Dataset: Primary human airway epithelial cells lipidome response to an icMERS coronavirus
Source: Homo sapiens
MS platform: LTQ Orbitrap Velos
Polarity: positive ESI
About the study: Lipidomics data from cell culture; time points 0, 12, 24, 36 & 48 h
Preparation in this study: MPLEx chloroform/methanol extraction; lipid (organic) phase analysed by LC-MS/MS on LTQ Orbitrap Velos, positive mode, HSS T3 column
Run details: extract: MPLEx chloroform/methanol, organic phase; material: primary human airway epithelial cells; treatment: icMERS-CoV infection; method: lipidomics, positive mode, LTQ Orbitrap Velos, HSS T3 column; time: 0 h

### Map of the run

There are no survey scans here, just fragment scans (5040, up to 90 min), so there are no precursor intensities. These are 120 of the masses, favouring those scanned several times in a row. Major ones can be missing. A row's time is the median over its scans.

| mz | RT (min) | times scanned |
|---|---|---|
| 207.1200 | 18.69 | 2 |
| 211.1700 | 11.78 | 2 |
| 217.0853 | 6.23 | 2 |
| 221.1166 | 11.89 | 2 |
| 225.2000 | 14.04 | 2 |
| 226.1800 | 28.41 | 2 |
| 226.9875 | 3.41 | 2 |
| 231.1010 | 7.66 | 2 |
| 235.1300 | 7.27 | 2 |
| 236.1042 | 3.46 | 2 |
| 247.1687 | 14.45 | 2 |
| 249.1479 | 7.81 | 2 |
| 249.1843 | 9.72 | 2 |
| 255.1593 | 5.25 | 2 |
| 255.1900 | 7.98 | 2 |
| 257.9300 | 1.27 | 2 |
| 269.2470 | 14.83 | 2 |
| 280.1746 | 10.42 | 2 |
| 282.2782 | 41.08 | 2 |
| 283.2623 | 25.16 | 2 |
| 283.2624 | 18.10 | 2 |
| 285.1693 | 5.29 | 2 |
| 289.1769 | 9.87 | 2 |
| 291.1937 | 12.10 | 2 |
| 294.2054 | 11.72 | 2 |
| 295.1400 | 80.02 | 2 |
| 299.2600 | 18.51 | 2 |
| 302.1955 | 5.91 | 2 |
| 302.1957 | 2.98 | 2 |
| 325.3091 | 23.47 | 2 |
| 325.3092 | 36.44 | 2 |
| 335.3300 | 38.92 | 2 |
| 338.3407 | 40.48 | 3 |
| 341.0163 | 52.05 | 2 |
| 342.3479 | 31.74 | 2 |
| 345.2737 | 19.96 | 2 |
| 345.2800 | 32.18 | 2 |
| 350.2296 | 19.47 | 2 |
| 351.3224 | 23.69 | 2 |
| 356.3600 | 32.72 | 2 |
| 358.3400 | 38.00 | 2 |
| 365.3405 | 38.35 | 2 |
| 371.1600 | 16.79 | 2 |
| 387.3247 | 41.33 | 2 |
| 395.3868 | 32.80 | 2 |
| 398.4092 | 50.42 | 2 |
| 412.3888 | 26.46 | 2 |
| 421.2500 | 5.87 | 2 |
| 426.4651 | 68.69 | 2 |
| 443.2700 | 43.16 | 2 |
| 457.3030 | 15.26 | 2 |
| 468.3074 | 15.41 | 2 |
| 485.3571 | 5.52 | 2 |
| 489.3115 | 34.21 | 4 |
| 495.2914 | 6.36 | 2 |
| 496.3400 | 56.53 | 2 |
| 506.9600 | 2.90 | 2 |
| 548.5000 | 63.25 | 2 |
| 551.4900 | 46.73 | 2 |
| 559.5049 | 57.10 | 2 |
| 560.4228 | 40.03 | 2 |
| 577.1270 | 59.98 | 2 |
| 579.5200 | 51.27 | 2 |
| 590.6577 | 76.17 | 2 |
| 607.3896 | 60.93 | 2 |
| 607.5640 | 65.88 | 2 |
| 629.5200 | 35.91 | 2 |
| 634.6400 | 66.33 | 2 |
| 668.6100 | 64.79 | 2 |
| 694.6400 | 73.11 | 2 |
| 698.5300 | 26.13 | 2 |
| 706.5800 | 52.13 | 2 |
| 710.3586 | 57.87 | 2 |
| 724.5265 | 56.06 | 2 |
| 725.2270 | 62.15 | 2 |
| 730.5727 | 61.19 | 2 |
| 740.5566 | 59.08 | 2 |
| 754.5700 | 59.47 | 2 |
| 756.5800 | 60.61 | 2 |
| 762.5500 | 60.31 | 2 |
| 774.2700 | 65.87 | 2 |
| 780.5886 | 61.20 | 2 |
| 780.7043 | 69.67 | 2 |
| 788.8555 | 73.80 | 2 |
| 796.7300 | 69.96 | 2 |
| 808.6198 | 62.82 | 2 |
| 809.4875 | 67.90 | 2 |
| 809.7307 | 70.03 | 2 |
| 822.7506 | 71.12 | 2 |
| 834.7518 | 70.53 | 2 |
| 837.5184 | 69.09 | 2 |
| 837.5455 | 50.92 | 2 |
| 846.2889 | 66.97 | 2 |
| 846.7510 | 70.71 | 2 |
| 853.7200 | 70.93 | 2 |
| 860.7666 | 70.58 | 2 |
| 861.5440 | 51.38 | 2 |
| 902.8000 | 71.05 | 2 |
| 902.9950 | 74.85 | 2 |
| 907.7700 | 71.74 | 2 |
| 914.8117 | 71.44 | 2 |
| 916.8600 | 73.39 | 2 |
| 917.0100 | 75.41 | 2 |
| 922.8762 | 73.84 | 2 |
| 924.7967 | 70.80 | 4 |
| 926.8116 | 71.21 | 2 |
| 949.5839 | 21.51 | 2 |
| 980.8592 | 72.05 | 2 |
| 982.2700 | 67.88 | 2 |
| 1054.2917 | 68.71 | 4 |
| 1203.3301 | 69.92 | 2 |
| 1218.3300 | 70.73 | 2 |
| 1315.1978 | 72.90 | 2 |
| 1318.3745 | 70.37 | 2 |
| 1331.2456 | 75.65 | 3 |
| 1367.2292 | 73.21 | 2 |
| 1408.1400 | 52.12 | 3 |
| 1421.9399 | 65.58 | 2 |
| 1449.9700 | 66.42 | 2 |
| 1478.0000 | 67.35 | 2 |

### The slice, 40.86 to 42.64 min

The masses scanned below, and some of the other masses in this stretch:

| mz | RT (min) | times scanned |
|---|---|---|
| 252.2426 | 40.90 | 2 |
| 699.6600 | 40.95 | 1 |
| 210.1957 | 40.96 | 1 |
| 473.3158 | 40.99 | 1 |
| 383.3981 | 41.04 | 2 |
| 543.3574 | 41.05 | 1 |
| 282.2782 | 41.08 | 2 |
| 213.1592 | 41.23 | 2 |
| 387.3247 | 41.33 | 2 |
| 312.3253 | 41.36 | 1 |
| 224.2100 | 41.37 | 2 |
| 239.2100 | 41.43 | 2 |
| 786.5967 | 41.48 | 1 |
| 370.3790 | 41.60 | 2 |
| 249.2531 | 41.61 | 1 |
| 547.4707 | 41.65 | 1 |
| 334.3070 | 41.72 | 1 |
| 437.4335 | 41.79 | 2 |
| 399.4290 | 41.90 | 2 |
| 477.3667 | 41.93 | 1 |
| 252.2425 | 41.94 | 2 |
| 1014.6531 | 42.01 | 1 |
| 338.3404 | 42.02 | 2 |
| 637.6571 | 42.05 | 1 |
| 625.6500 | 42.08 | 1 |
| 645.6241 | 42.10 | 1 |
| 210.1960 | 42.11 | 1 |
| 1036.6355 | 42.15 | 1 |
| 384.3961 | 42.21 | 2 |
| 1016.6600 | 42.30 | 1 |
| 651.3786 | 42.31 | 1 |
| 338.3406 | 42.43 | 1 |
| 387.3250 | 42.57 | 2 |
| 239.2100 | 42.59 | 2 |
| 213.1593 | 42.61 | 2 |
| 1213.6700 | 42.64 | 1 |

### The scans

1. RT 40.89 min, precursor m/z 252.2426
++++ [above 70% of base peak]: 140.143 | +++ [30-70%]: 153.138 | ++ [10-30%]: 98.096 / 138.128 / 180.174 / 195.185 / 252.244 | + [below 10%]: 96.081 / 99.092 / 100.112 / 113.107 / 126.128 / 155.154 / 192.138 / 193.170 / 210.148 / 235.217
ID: C15H30N3+; most likely C15H29N3 as [M+H]+. No structure assigned.
Peak formulas, by exact mass: 98.096 C6H12N+; 138.128 C9H16N+; 140.143 C9H18N+; 153.138 C9H17N2+ (C6H13N lost); 155.154 C9H19N2+ (C6H11N lost); 180.174 C12H22N+ (C3H8N2 lost); 195.185 C12H23N2+ (C3H7N lost); 252.244 precursor

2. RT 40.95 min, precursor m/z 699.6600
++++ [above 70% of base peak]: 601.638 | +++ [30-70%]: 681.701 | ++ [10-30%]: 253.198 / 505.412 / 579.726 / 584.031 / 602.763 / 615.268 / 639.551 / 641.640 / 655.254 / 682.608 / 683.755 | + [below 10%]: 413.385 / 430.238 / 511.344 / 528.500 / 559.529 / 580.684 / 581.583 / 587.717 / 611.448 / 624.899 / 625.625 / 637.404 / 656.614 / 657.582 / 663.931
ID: Reads as inorganic or metal-containing ion.

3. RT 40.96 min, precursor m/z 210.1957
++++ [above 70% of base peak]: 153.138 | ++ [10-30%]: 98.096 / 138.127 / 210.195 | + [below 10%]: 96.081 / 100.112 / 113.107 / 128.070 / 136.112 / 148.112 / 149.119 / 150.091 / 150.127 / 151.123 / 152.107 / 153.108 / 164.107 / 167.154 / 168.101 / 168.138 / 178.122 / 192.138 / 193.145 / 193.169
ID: C12H24N3+; most likely C12H23N3 as [M+H]+. No structure assigned.
Peak formulas, by exact mass: 98.096 C6H12N+; 113.107 C6H13N2+ (C6H11N lost); 138.127 C9H16N+ (C3H8N2 lost); 150.127 C10H16N+ (C2H8N2 lost); 151.123 C9H15N2+ (C3H9N lost); 153.138 C9H17N2+ (C3H7N lost); 193.169 C12H21N2+ (NH3 lost); 210.195 precursor

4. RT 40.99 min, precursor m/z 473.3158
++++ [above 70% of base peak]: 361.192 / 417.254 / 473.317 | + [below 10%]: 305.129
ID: C29H46O3P+; most likely C29H45O3P as [M+H]+. No structure assigned. Class: Benzene and substituted derivatives.
Peak formulas, by exact mass: 305.129 C17H22O3P+; 361.192 C21H30O3P+; 417.254 C25H38O3P+ (C4H8 lost); 473.317 precursor

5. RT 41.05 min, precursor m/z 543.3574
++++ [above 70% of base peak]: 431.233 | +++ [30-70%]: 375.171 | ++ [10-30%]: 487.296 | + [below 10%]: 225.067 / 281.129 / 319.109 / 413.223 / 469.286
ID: C33H52O4P+; most likely C33H51O4P as [M+H]+. No structure assigned.
Peak formulas, by exact mass: 225.067 C11H14O3P+; 319.109 C17H20O4P+; 375.171 C21H28O4P+; 431.233 C25H36O4P+; 487.296 C29H44O4P+ (C4H8 lost)

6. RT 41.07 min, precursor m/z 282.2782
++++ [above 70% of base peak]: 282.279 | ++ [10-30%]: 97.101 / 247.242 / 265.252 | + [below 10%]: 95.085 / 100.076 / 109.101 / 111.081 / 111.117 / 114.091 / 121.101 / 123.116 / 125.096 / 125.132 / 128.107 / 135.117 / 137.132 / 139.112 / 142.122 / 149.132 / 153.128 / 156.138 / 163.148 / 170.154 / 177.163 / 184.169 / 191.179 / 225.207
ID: [M+H]+ of FA 18:1 amide, C18H35NO; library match, given at the level the spectrum supports. (fatty acid amide).
Peak formulas, by exact mass: 95.085 C7H11+; 97.101 C7H13+; 100.076 C5H10NO+; 109.101 C8H13+; 111.081 C7H11O+; 111.117 C8H15+; 114.091 C6H12NO+; 121.101 C9H13+; 123.116 C9H15+; 125.096 C8H13O+; 125.132 C9H17+; 128.107 C7H14NO+; 135.117 C10H15+; 137.132 C10H17+; 139.112 C9H15O+; 142.122 C8H16NO+; 149.132 C11H17+; 153.128 C10H17O+; 156.138 C9H18NO+; 170.154 C10H20NO+; 184.169 C11H22NO+ (C7H14 lost); 247.242 C18H31+ (H2O + NH3 lost); 265.252 C18H33O+ (NH3 lost); 282.279 precursor

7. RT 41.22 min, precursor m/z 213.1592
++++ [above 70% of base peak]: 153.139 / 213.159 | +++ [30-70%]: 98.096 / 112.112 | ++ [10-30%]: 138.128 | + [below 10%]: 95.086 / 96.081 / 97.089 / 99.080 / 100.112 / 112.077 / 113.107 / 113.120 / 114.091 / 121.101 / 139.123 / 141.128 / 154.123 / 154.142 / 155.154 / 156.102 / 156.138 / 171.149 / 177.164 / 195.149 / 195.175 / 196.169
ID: The ion is C11H21N2O2+.
Peak formulas, by exact mass: 96.081 C6H10N+; 98.096 C6H12N+; 112.112 C7H14N+; 138.128 C9H16N+ (C2H5NO2 lost); 153.139 C9H17N2+ (C2H4O2 lost); 213.159 precursor

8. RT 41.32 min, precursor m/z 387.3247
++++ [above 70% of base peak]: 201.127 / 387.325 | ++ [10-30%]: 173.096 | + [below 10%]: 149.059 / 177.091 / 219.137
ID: Best ion formula, uncertain: C26H43O2+.
Peak formulas, by exact mass: 173.096 C12H13O+; 201.127 C14H17O+; 219.137 C14H19O2+; 387.325 precursor

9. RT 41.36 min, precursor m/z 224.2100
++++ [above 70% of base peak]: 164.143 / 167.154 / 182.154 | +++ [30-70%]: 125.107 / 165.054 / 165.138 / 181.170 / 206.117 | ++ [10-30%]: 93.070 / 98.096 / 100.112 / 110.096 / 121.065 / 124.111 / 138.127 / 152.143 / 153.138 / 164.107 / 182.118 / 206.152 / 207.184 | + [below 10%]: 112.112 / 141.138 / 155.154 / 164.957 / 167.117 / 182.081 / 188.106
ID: Neutral losses: NH3 to 207.184. Low-mass fragments fit 167.154 C10H19N2+, 165.138 C10H17N2+, 164.143 C11H18N+, 155.154 C9H19N2+, 153.138 C9H17N2+, 152.143 C10H18N+, 125.107 C7H13N2+, 124.111 C8H14N+, 112.112 C7H14N+, 100.112 C6H14N+, 98.096 C6H12N+.

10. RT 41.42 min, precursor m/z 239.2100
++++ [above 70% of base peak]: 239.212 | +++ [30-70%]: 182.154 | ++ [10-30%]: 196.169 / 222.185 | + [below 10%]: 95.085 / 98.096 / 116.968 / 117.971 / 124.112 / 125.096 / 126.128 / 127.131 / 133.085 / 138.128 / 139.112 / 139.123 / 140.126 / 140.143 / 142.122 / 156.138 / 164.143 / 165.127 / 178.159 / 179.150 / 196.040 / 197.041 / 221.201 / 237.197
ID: The ion is C14H27N2O+.
Peak formulas, by exact mass: 98.096 C6H12N+; 124.112 C8H14N+; 125.096 C8H13O+; 126.128 C8H16N+; 138.128 C9H16N+; 139.112 C9H15O+; 164.143 C11H18N+ (C3H9NO lost); 165.127 C11H17O+ (C3H10N2 lost); 178.159 C12H20N+ (C2H7NO lost); 182.154 C11H20NO+ (C3H7N lost); 196.169 C12H22NO+ (C2H5N lost); 221.201 C14H25N2+ (H2O lost); 222.185 C14H24NO+ (NH3 lost); 239.212 precursor

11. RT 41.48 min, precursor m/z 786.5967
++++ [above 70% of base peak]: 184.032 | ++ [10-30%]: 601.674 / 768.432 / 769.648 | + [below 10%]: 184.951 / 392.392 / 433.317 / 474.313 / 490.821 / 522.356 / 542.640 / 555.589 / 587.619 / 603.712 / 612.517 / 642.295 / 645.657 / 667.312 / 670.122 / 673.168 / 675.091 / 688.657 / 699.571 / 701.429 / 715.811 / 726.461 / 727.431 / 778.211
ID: Best ion formula, uncertain: C44H85NO8P+. Class: Glycerophospholipids.

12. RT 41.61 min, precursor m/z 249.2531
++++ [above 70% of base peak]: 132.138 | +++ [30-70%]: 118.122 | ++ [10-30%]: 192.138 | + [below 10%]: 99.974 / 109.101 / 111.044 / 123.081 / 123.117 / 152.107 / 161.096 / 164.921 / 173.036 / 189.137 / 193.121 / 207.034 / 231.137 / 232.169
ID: Low-mass fragments fit 132.138 C7H18NO+, 118.122 C6H16NO+.

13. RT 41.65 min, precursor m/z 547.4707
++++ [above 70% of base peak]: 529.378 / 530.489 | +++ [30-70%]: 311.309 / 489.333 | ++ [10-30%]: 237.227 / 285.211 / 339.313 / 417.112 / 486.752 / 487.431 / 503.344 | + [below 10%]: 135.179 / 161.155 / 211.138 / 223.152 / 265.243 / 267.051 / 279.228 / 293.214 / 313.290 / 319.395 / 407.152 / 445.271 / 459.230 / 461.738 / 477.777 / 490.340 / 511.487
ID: The ion is C35H63O4+. A better scan would help confirm this. Some main peaks are unassigned, so the spectrum may be mixed.

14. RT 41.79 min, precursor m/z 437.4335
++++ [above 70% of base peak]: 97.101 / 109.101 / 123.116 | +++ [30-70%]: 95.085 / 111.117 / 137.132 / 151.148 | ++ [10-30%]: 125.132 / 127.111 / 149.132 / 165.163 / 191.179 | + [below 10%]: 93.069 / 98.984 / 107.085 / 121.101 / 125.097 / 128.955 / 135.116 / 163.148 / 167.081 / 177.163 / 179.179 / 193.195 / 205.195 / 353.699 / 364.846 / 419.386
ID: The ion is C29H57O2+.
Peak formulas, by exact mass: 95.085 C7H11+; 97.101 C7H13+; 107.085 C8H11+; 109.101 C8H13+; 111.117 C8H15+; 121.101 C9H13+; 123.116 C9H15+; 125.132 C9H17+; 127.111 C8H15O+; 135.116 C10H15+; 137.132 C10H17+; 149.132 C11H17+; 151.148 C11H19+; 163.148 C12H19+; 165.163 C12H21+; 177.163 C13H21+; 179.179 C13H23+; 191.179 C14H23+; 193.195 C14H25+

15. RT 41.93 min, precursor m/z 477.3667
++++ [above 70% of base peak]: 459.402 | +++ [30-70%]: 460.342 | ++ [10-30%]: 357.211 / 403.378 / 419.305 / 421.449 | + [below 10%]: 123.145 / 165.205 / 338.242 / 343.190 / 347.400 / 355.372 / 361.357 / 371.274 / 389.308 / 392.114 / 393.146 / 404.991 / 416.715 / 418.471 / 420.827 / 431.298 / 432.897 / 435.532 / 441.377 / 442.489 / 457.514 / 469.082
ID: Best ion formula, uncertain: C28H49N2O4+.

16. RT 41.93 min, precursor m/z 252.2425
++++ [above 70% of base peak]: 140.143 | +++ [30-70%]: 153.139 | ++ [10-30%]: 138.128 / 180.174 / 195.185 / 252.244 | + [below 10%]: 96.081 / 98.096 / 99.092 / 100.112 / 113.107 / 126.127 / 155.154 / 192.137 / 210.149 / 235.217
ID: C15H30N3+; most likely C15H29N3 as [M+H]+. No structure assigned.
Peak formulas, by exact mass: 98.096 C6H12N+; 138.128 C9H16N+; 140.143 C9H18N+; 153.139 C9H17N2+ (C6H13N lost); 155.154 C9H19N2+ (C6H11N lost); 180.174 C12H22N+ (C3H8N2 lost); 195.185 C12H23N2+ (C3H7N lost); 252.244 precursor

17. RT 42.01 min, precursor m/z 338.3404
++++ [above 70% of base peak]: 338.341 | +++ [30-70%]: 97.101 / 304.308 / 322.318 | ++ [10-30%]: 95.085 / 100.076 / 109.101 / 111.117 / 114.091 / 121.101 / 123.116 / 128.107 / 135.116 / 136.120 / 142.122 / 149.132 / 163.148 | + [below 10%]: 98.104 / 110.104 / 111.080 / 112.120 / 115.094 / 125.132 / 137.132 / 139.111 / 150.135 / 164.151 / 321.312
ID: The ion is C22H44NO+.
Peak formulas, by exact mass: 95.085 C7H11+; 97.101 C7H13+; 100.076 C5H10NO+; 109.101 C8H13+; 111.080 C7H11O+; 111.117 C8H15+; 114.091 C6H12NO+; 121.101 C9H13+; 123.116 C9H15+; 125.132 C9H17+; 128.107 C7H14NO+; 135.116 C10H15+; 137.132 C10H17+; 139.111 C9H15O+; 142.122 C8H16NO+; 149.132 C11H17+; 163.148 C12H19+; 338.341 precursor

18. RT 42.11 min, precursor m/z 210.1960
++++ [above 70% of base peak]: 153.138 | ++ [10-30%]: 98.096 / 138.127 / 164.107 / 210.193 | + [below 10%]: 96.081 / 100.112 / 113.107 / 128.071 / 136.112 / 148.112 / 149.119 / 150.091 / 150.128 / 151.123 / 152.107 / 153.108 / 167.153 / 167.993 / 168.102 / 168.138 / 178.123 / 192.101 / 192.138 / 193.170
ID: C12H24N3+; most likely C12H23N3 as [M+H]+. No structure assigned.
Peak formulas, by exact mass: 98.096 C6H12N+; 113.107 C6H13N2+ (C6H11N lost); 136.112 C9H14N+ (C3H10N2 lost); 138.127 C9H16N+ (C3H8N2 lost); 150.128 C10H16N+ (C2H8N2 lost); 151.123 C9H15N2+ (C3H9N lost); 153.138 C9H17N2+ (C3H7N lost); 193.170 C12H21N2+ (NH3 lost)

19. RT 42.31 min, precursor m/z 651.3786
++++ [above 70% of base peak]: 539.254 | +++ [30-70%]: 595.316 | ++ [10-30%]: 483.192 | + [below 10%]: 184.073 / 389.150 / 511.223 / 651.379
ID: Neutral losses: C4H8 to 595.316. Candidate ion formulas, none certain: C39H56O6P+, score 0.61; C28H59O16+, score 0.14. Top candidate: [M+H]+ of C39H55O6P. If C39H56O6P+: fragment formulas: 595.316 C35H48O6P+, 539.254 C31H40O6P+, 483.192 C27H32O6P+.

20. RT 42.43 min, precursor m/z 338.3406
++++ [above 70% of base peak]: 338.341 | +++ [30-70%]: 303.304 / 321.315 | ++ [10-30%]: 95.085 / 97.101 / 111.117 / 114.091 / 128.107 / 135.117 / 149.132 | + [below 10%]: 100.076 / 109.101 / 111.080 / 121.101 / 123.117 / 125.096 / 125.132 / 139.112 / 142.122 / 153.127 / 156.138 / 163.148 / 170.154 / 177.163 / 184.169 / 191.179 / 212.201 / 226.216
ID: C22H44NO+; most likely C22H43NO as [M+H]+. No structure assigned. Class: Fatty Acyls.
Peak formulas, by exact mass: 95.085 C7H11+; 97.101 C7H13+; 100.076 C5H10NO+; 109.101 C8H13+; 111.080 C7H11O+; 111.117 C8H15+; 114.091 C6H12NO+; 121.101 C9H13+; 123.117 C9H15+; 125.096 C8H13O+; 125.132 C9H17+; 128.107 C7H14NO+; 135.117 C10H15+; 139.112 C9H15O+; 142.122 C8H16NO+; 149.132 C11H17+; 153.127 C10H17O+; 156.138 C9H18NO+; 163.148 C12H19+; 170.154 C10H20NO+; 177.163 C13H21+; 184.169 C11H22NO+; 212.201 C13H26NO+; 226.216 C14H28NO+; 303.304 C22H39+ (H2O + NH3 lost); 321.315 C22H41O+ (NH3 lost); 338.341 precursor

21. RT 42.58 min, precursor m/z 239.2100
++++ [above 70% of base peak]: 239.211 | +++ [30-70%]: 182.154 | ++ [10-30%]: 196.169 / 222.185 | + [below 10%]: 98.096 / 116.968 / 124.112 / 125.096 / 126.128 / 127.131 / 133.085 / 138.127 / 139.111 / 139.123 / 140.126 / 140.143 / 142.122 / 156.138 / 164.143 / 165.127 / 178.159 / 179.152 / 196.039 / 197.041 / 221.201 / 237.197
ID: The ion is C14H27N2O+.
Peak formulas, by exact mass: 98.096 C6H12N+; 124.112 C8H14N+; 125.096 C8H13O+; 126.128 C8H16N+; 138.127 C9H16N+; 139.111 C9H15O+; 164.143 C11H18N+ (C3H9NO lost); 178.159 C12H20N+ (C2H7NO lost); 182.154 C11H20NO+ (C3H7N lost); 196.169 C12H22NO+ (C2H5N lost); 221.201 C14H25N2+ (H2O lost); 222.185 C14H24NO+ (NH3 lost); 239.211 precursor

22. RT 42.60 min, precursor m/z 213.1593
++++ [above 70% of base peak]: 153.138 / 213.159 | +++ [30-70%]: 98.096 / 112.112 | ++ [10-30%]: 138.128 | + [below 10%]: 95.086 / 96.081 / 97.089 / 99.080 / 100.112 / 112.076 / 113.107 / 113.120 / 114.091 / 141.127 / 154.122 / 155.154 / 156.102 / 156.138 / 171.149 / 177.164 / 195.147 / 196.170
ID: C11H21N2O2+; most likely C11H20N2O2 as [M+H]+. No structure assigned.
Peak formulas, by exact mass: 96.081 C6H10N+; 98.096 C6H12N+; 112.112 C7H14N+; 138.128 C9H16N+ (C2H5NO2 lost); 153.138 C9H17N2+ (C2H4O2 lost); 213.159 precursor

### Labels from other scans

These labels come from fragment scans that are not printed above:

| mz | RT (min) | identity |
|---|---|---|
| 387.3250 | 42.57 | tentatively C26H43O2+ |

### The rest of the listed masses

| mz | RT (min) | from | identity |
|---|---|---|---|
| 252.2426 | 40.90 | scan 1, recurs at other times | probably C15H29N3 [M+H]+ (perhaps background, or a peak's tail) |
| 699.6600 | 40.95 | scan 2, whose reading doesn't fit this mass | unknown |
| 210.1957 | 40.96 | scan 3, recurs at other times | probably C12H23N3 [M+H]+ (perhaps background, or a peak's tail) |
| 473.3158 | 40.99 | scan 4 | probably C29H45O3P [M+H]+ |
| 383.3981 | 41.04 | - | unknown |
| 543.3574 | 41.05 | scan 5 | probably C33H51O4P [M+H]+ |
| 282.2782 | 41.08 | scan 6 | putatively FA 18:1 amide, C18H35NO [M+H]+, usually a lab contaminant |
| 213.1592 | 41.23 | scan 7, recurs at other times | C11H21N2O2+ (perhaps background, or a peak's tail) |
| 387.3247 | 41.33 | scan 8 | tentatively C26H43O2+ |
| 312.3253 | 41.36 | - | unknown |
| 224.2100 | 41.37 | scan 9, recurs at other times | unknown (perhaps background, or a peak's tail) |
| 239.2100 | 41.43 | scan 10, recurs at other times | C14H27N2O+ (perhaps background, or a peak's tail) |
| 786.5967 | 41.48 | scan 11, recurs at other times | tentatively C44H85NO8P+ (perhaps background, or a peak's tail) |
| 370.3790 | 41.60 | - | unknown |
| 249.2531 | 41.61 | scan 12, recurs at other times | unknown (perhaps background, or a peak's tail) |
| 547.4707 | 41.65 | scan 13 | probably C35H63O4+ (the spectrum may be mixed) |
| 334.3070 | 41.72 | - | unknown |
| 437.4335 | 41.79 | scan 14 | C29H57O2+ |
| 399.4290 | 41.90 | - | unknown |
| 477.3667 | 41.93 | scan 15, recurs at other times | tentatively C28H49N2O4+ (perhaps background, or a peak's tail) |
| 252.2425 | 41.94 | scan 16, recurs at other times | probably C15H29N3 [M+H]+ (perhaps background, or a peak's tail) |
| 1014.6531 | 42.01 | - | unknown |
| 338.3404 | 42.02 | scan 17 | C22H44NO+ |
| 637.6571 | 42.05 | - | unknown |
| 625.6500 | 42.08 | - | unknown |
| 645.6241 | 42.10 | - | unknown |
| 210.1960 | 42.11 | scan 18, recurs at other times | probably C12H23N3 [M+H]+ (perhaps background, or a peak's tail) |
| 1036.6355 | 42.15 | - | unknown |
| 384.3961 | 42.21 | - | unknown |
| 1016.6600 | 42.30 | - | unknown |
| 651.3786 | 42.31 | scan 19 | unknown |
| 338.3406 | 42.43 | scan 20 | probably C22H43NO [M+H]+ |
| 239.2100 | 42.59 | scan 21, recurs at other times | C14H27N2O+ (perhaps background, or a peak's tail) |
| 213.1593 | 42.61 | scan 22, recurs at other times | probably C11H20N2O2 [M+H]+ (perhaps background, or a peak's tail) |
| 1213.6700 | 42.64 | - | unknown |